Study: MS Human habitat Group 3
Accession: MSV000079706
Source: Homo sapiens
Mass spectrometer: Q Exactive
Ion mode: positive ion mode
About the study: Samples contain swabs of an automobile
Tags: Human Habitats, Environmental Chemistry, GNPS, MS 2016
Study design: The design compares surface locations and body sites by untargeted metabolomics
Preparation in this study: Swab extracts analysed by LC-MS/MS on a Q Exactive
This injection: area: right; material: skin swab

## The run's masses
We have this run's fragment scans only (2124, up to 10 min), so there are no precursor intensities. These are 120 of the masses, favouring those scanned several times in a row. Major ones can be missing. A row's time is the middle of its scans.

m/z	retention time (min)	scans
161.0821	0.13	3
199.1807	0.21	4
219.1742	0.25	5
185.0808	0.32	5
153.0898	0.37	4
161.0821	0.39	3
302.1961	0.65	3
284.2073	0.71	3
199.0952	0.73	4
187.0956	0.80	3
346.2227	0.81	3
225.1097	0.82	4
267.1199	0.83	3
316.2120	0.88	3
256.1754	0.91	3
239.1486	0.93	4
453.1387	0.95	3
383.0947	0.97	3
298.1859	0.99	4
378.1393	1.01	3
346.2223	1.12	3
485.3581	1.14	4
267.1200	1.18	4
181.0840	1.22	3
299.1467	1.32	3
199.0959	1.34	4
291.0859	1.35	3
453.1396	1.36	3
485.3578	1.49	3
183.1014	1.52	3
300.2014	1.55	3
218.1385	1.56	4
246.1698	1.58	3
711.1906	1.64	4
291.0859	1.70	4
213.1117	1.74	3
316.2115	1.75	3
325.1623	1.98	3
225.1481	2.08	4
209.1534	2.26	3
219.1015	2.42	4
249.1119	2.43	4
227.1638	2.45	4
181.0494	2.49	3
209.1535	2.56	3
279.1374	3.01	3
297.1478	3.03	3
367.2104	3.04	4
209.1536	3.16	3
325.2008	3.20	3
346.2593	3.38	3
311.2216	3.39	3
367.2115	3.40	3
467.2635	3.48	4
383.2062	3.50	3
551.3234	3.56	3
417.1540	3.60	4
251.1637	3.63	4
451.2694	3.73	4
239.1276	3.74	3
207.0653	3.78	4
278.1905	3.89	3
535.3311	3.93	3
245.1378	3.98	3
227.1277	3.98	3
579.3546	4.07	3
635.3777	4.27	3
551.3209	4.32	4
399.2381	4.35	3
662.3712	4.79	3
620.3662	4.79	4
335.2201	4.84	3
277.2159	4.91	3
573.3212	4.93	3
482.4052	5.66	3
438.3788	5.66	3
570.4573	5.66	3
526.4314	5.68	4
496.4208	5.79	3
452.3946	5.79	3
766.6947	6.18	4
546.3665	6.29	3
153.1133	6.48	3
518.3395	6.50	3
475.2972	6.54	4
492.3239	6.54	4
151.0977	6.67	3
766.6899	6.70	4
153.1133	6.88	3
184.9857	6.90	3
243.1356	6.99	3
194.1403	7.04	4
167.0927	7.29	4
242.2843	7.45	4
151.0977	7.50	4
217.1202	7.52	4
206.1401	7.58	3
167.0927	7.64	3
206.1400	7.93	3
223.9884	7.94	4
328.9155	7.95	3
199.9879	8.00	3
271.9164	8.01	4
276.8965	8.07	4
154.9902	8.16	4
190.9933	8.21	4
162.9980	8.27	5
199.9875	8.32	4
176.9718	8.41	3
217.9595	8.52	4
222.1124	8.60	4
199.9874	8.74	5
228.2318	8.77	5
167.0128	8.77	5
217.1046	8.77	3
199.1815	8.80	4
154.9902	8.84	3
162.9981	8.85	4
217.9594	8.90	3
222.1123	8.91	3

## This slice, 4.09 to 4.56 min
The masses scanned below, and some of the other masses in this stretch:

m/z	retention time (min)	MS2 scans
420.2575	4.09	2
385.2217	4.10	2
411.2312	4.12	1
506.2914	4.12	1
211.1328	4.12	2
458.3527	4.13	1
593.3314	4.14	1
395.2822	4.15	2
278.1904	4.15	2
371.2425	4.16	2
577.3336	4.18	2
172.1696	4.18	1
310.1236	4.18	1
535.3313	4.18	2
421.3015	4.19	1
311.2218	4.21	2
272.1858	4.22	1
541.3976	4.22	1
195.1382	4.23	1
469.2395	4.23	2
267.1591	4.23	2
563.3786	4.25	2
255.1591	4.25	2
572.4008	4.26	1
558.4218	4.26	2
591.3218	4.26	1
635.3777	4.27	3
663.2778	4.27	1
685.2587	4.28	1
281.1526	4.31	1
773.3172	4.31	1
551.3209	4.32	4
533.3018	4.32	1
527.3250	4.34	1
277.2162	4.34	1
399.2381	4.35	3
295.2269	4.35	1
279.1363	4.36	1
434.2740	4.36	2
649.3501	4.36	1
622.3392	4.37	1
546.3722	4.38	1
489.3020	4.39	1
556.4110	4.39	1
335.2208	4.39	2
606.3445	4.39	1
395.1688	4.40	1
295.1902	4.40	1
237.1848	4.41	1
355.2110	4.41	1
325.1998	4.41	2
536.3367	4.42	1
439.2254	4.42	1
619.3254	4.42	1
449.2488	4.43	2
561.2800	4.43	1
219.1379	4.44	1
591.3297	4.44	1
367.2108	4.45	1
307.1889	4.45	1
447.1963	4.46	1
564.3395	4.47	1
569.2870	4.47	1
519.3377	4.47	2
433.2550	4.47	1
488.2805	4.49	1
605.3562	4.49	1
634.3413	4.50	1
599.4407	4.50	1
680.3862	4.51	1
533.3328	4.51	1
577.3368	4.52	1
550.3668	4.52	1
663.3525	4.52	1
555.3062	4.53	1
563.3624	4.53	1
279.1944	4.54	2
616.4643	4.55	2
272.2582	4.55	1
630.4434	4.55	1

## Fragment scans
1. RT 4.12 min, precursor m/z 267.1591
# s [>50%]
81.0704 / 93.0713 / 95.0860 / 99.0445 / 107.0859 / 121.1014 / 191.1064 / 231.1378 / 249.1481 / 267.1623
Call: Precursor loses H2O to 249.1481, 2 H2O to 231.1378. Formula candidates: C15H23O4+, score 0.85. Under C15H23O4+: fragment formulas: 249.1481 C15H21O3+, 231.1378 C15H19O2+, 191.1064 C12H15O2+, 107.0859 C8H11+, 99.0445 C5H7O2+, 95.0860 C7H11+, 81.0704 C6H9+. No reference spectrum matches. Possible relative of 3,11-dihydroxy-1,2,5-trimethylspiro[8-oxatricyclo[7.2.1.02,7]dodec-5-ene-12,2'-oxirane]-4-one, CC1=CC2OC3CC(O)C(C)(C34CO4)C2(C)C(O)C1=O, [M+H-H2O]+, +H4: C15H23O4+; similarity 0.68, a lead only.

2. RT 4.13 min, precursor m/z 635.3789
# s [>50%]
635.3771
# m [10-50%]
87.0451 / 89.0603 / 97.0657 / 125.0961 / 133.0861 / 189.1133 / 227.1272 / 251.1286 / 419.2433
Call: Fragments with one fitting formula: 89.0603 C4H9O2+. No confident formula. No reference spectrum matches.

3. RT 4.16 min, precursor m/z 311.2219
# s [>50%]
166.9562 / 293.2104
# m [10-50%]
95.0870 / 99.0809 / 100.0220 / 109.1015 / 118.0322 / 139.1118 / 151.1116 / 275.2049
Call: Best ion formula, uncertain: C18H31O4+.
Fragment ions: 151.1116: C10H15O+; 139.1118: C9H15O+; 109.1015: C8H13+; 99.0809: C6H11O+

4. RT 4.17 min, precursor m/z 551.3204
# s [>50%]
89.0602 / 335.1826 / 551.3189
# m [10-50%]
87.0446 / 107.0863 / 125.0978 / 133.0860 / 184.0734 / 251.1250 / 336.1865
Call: Fragments with one fitting formula: 107.0863 C8H11+, 89.0602 C4H9O2+, 87.0446 C4H7O2+. No confident formula. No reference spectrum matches.

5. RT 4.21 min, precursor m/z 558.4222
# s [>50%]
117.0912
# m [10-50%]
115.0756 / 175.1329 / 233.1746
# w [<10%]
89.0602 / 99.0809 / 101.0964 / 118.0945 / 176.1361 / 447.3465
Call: Tentatively PPG (9), CC(O)COC(C)COC(C)COC(C)COC(C)COC(C)COC(C)COC(C)COC(C)CO (C27H56O10, [M+NH4]+).
Structure candidates for C27H56O10 [M+NH4]+, most likely first: PPG (9), CC(O)COC(C)COC(C)COC(C)COC(C)COC(C)COC(C)COC(C)COC(C)CO (65%); none of these (35%)
Fragment ions: 233.1746: C12H25O4+; 175.1329: C9H19O3+; 117.0912: C6H13O2+; 115.0756: C6H11O2+; 101.0964: C6H13O+; 99.0809: C6H11O+; 89.0602: C4H9O2+

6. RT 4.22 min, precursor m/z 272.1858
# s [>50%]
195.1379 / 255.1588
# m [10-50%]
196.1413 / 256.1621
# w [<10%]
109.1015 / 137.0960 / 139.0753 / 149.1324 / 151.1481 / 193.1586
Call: Composition C14H26NO4+; not identified further.
Fragment ions: 255.1588: C14H23O4+ (NH3 lost); 195.1379: C12H19O2+ (C2H7NO2 lost); 151.1481: C11H19+; 149.1324: C11H17+; 139.0753: C8H11O2+; 109.1015: C8H13+

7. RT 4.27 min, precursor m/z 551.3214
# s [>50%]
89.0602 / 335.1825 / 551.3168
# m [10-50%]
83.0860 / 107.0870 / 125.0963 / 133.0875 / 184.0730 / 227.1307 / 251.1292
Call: Fragments with one fitting formula: 89.0602 C4H9O2+, 83.0860 C6H11+. No confident formula. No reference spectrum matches.

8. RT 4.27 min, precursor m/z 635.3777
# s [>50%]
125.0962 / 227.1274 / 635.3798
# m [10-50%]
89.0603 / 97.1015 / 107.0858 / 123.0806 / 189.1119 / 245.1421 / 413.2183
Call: Fragments with one fitting formula: 107.0858 C8H11+, 97.1015 C7H13+, 89.0603 C4H9O2+. No confident formula. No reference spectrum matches.

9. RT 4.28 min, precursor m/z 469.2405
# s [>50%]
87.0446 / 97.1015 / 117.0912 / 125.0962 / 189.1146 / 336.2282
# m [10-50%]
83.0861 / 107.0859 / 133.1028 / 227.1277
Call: Best ion formula, uncertain: C22H38NaO9+.
Fragment ions: 227.1277: C12H19O4+; 117.0912: C6H13O2+; 107.0859: C8H11+; 97.1015: C7H13+; 87.0446: C4H7O2+; 83.0861: C6H11+

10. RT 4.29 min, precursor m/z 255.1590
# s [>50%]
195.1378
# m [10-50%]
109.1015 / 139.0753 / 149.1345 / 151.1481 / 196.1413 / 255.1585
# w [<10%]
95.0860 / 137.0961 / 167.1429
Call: Composition C14H23O4+; not identified further.
Fragment ions: 255.1585: precursor; 195.1378: C12H19O2+ (C2H4O2 lost); 167.1429: C11H19O+ (C3H4O3 lost); 151.1481: C11H19+; 139.0753: C8H11O2+; 137.0961: C9H13O+; 109.1015: C8H13+; 95.0860: C7H11+

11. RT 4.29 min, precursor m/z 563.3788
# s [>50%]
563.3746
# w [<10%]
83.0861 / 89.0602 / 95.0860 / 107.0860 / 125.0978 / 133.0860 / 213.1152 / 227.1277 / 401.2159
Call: Appears at about the same time as scan 5, and together they fit one molecule, C27H56O10, as [M+NH4]+ there and [M+Na]+ here. That would make the ion C27H56NaO10+.

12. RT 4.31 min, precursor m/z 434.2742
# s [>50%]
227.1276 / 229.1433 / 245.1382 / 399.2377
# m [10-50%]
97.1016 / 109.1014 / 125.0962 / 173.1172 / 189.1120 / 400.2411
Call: Likely formula C21H36O8 ([M+NH4]+, ion C21H40NO8+).
Fragment ions: 399.2377: C21H35O7+ (H2O + NH3 lost); 245.1382: C12H21O5+; 229.1433: C12H21O4+; 227.1276: C12H19O4+; 189.1120: C9H17O4+; 173.1172: C9H17O3+; 109.1014: C8H13+; 97.1016: C7H13+

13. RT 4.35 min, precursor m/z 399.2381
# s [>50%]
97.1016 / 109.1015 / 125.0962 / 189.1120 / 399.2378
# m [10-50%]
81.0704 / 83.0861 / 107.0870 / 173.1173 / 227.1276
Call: Comes out with scan 12, and the two masses fit one molecule, C21H36O8, as [M+NH4]+ there and [M+H-H2O]+ here. So this ion is probably C21H35O7+.
Fragment ions: 399.2378: precursor; 227.1276: C12H19O4+; 189.1120: C9H17O4+; 173.1173: C9H17O3+; 109.1015: C8H13+; 97.1016: C7H13+; 83.0861: C6H11+; 81.0704: C6H9+

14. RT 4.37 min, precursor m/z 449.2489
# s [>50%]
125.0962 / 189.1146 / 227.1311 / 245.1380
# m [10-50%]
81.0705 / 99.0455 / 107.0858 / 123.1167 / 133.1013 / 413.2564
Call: Fragments with one fitting formula: 123.1167 C9H15+, 107.0858 C8H11+, 81.0705 C6H9+. Formula candidates: C20H37N2O9+, score 0.43. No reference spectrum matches.

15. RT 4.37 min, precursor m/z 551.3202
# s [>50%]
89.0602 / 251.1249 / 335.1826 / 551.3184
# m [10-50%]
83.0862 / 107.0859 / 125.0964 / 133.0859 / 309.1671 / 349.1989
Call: Fragments with one fitting formula: 107.0859 C8H11+, 89.0602 C4H9O2+, 83.0862 C6H11+. No confident formula. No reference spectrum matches.

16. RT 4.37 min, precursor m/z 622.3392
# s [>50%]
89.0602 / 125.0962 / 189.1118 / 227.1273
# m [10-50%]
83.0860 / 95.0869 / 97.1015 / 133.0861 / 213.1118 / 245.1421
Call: Fragments with one fitting formula: 97.1015 C7H13+, 89.0602 C4H9O2+, 83.0860 C6H11+. No confident formula. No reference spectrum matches.

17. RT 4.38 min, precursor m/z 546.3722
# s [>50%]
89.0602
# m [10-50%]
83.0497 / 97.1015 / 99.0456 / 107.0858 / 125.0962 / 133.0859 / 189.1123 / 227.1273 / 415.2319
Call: Fragments with one fitting formula: 107.0858 C8H11+, 97.1015 C7H13+, 89.0602 C4H9O2+, 83.0497 C5H7O+. No confident formula. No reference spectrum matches.

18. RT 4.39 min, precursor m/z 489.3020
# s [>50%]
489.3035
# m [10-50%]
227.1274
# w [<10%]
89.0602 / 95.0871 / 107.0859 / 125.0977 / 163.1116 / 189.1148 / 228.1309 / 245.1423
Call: Best ion formula, uncertain: C23H46NaO9+. This ion alone may not settle the call.

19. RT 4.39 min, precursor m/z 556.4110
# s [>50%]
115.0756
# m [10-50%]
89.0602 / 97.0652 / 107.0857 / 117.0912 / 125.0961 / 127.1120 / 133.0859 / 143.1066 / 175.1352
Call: Fragments with one fitting formula: 143.1066 C8H15O2+, 127.1120 C8H15O+, 117.0912 C6H13O2+, 115.0756 C6H11O2+, 107.0857 C8H11+, 97.0652 C6H9O+, 89.0602 C4H9O2+. No confident formula. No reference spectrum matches.

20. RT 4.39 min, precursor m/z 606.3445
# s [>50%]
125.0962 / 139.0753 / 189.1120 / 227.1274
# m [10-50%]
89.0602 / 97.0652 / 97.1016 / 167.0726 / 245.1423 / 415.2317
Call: Best ion formula, uncertain: C29H52NO12+.
Fragment ions: 415.2317: C21H35O8+; 245.1423: C15H19NO2+•; 227.1274: C12H19O4+; 189.1120: C9H17O4+; 167.0726: C12H9N+•; 139.0753: C8H11O2+; 97.1016: C7H13+; 97.0652: C6H9O+; 89.0602: C4H9O2+

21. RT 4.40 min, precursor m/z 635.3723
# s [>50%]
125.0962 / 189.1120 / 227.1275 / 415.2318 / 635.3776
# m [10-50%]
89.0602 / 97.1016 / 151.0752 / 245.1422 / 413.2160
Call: Best ion formula, uncertain: C35H51N6O3S+. This spectrum alone may not be enough to confirm it.
Structure candidates for C35H50N6O3S [M+H]+, most likely first: CC(C)c1nc(CN(C)C(=O)NC(CCN2CCOCC2)C(=O)NC(CCC(N)Cc2ccccc2)Cc2ccccc2)cs1 (40%); none of these (60%)
Fragment ions: 635.3776: precursor; 415.2318: C25H35O3S+; 413.2160: C25H33O3S+; 245.1422: C15H19NO2+•; 227.1275: C10H17N3O3+•; 151.0752: C9H11O2+; 97.1016: C7H13+

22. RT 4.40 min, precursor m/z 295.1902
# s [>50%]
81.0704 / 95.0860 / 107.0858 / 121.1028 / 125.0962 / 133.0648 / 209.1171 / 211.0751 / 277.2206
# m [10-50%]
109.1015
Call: Likely formula C17H26O4 ([M+H]+, ion C17H27O4+).
Fragment ions: 209.1171: C12H17O3+ (C5H10O lost); 133.0648: C9H9O+; 109.1015: C8H13+; 107.0858: C8H11+; 95.0860: C7H11+; 81.0704: C6H9+

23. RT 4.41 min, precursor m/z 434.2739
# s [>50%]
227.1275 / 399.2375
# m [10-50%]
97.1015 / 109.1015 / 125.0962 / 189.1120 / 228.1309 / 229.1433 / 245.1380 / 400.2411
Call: Likely formula C21H36O8 ([M+NH4]+, ion C21H40NO8+).
Fragment ions: 399.2375: C21H35O7+ (H2O + NH3 lost); 245.1380: C12H21O5+; 229.1433: C12H21O4+; 227.1275: C12H19O4+; 189.1120: C9H17O4+; 109.1015: C8H13+; 97.1015: C7H13+

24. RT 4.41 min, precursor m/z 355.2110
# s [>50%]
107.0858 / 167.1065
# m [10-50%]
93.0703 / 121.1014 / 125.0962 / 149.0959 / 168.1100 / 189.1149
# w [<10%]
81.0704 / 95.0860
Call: Likely formula C19H30O6 ([M+H]+, ion C19H31O6+).
Fragment ions: 167.1065: C10H15O2+; 149.0959: C10H13O+; 107.0858: C8H11+; 95.0860: C7H11+; 93.0703: C7H9+; 81.0704: C6H9+

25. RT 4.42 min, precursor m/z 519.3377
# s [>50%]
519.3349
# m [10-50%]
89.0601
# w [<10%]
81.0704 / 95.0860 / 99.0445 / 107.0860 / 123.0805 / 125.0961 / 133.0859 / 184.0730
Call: Fragments with one fitting formula: 107.0860 C8H11+, 99.0445 C5H7O2+, 95.0860 C7H11+, 89.0601 C4H9O2+, 81.0704 C6H9+. No confident formula. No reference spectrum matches.

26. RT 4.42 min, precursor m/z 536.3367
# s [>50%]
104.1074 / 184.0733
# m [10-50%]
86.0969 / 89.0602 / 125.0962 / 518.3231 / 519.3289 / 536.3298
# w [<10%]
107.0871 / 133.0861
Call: A weak lead: LPC 18:2;O, C26H50NO8P, [M+H]+.
Fragment ions: 536.3298: precursor; 518.3231: C26H49NO7P+ (H2O lost); 184.0733: C5H15NO4P+; 104.1074: C5H14NO+; 89.0602: C4H9O2+; 86.0969: C5H12N+

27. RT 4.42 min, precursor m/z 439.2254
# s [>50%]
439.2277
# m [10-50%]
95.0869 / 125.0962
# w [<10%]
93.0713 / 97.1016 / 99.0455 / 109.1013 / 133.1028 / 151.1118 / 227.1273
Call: Fragments with one fitting formula: 151.1118 C10H15O+, 109.1013 C8H13+, 97.1016 C7H13+. No confident formula. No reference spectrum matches.

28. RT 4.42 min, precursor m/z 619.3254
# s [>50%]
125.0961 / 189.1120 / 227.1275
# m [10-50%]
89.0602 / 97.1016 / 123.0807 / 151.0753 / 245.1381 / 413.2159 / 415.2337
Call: Fragments with one fitting formula: 97.1016 C7H13+, 89.0602 C4H9O2+. No confident formula. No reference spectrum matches.

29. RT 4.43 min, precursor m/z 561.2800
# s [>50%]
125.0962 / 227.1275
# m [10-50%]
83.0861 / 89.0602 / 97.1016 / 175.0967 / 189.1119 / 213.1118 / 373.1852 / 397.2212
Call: Formula candidates: C29H41N2O9+, score 0.88. Top candidate: [M+H]+ of C29H40N2O9. Under C29H41N2O9+: assigned product ions: 397.2212 C21H33O7+, 373.1852 C18H29O8+, 227.1275 C12H19O4+, 213.1118 C11H17O4+, 189.1119 C9H17O4+, 175.0967 C8H15O4+, 97.1016 C7H13+, 89.0602 C4H9O2+, 83.0861 C6H11+. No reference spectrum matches.

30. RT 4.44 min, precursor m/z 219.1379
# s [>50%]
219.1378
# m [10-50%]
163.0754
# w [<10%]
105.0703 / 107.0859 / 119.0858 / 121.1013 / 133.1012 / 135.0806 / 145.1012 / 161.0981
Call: Composition C14H19O2+; not identified further.

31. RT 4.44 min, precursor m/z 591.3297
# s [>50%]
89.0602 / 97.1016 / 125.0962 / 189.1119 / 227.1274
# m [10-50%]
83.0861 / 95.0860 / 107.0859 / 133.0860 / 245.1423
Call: Fragments with one fitting formula: 107.0859 C8H11+, 97.1016 C7H13+, 95.0860 C7H11+, 89.0602 C4H9O2+, 83.0861 C6H11+. No confident formula. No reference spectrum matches.

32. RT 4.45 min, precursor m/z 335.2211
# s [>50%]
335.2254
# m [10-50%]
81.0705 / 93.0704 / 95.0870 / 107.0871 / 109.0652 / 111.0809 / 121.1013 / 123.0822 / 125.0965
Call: Fragments with one fitting formula: 111.0809 C7H11O+, 109.0652 C7H9O+, 93.0704 C7H9+, 81.0705 C6H9+. No confident formula. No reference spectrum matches.

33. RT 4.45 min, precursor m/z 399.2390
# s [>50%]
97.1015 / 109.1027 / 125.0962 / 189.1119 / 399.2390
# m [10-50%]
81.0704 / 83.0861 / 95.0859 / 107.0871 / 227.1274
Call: Comes out with scan 12, and together they fit one molecule, C21H36O8, as [M+NH4]+ there and [M+H-H2O]+ here. The ion is then C21H35O7+.

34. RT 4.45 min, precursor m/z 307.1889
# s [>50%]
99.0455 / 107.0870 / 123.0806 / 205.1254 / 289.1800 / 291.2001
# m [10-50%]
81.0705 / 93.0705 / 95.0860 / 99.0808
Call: Precursor loses H2O to 289.1800. Fragments with one fitting formula: 99.0808 C6H11O+, 95.0860 C7H11+, 93.0705 C7H9+, 81.0705 C6H9+. No confident formula. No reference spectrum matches.

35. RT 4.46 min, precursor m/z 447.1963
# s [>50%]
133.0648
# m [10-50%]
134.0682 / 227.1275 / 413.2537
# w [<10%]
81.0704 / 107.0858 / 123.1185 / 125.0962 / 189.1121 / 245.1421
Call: Formula candidates: C19H31N2O10+, score 0.52. Under C19H31N2O10+: assigned product ions: 227.1275 C12H19O4+, 189.1121 C9H17O4+, 133.0648 C9H9O+, 107.0858 C8H11+, 81.0704 C6H9+. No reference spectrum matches.

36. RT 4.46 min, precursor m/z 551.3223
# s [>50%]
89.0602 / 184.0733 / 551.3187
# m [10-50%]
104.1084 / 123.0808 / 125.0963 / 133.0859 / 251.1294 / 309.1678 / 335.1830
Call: Fragments with one fitting formula: 89.0602 C4H9O2+. No confident formula. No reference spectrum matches.

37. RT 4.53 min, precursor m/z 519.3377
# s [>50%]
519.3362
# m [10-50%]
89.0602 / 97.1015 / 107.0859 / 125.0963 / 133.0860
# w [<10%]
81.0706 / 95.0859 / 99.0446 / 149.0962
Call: Fragments with one fitting formula: 149.0962 C10H13O+, 107.0859 C8H11+, 99.0446 C5H7O2+, 97.1015 C7H13+, 95.0859 C7H11+, 89.0602 C4H9O2+, 81.0706 C6H9+. No confident formula. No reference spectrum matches.

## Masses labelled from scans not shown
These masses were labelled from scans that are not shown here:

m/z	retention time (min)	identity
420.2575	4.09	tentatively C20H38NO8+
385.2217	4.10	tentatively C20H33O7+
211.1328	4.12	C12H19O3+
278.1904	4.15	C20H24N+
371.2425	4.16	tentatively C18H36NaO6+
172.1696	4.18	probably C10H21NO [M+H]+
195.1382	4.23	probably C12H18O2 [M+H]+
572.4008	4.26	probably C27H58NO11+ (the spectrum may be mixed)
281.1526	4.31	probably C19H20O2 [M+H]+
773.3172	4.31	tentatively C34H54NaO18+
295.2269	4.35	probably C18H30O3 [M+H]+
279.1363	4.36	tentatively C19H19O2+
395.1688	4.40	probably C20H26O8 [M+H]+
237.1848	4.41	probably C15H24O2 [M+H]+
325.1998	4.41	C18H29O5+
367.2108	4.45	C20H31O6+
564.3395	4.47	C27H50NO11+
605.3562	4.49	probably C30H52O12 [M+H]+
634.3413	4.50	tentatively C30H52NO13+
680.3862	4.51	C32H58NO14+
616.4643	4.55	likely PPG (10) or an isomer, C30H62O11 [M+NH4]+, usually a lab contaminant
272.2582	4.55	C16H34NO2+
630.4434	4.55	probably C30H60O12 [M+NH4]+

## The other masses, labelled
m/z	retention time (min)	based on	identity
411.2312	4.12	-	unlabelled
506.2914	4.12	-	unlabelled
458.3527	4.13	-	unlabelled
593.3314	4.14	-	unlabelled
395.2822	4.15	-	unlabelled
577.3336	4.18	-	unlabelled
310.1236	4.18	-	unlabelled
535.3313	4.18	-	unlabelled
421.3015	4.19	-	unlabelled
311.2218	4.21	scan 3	tentatively C18H31O4+
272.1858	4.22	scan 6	C14H26NO4+
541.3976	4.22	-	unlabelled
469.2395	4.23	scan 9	tentatively C22H38NaO9+
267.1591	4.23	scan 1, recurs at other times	unlabelled (perhaps background, or a peak's tail)
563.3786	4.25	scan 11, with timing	probably [M+Na]+ of the molecule that gives 558.4218 (tentatively PPG (9)), usually a lab contaminant
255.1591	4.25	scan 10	C14H23O4+
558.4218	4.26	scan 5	tentatively PPG (9), C27H56O10 [M+NH4]+, usually a lab contaminant
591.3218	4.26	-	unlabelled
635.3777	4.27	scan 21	tentatively C35H51N6O3S+
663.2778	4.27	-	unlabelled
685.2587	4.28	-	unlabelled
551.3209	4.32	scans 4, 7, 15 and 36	unlabelled
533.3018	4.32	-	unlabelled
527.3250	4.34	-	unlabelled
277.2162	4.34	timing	probably [M+H-H2O]+ of the molecule that gives 295.2269 (C18H30O3)
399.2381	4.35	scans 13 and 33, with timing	probably [M+H-H2O]+ of the molecule that gives 434.2740 (C21H36O8)
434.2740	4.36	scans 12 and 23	probably C21H36O8 [M+NH4]+
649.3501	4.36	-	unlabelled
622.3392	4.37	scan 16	unlabelled
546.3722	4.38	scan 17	unlabelled
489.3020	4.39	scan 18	tentatively C23H46NaO9+
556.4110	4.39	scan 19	unlabelled
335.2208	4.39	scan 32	unlabelled
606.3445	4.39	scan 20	tentatively C29H52NO12+
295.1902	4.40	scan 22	probably C17H26O4 [M+H]+
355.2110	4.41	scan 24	probably C19H30O6 [M+H]+
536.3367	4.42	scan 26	tentatively LPC 18:2;O, C26H50NO8P [M+H]+
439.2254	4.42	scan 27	unlabelled
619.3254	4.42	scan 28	unlabelled
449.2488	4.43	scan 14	unlabelled
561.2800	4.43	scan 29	unlabelled
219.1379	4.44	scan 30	probably C14H19O2+
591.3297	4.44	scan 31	unlabelled
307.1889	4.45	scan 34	unlabelled
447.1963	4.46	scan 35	unlabelled
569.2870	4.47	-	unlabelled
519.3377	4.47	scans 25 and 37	unlabelled
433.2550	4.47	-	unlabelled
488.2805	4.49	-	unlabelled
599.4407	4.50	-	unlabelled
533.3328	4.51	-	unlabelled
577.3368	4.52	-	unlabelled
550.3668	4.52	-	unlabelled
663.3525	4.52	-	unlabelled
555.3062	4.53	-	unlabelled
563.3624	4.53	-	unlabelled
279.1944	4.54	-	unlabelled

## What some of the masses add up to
- At 4.26 min, 2 masses probably come from one molecule, tentatively PPG (9) (C27H56O10), usually a lab contaminant: 558.4218 [M+NH4]+ and 563.3786 [M+Na]+.
- At 4.35 min, 2 masses probably come from one molecule, C18H30O3: 295.2269 [M+H]+ and 277.2162 [M+H-H2O]+.
- At 4.36 min, 2 masses probably come from one molecule, C21H36O8: 434.2740 [M+NH4]+ and 399.2381 [M+H-H2O]+.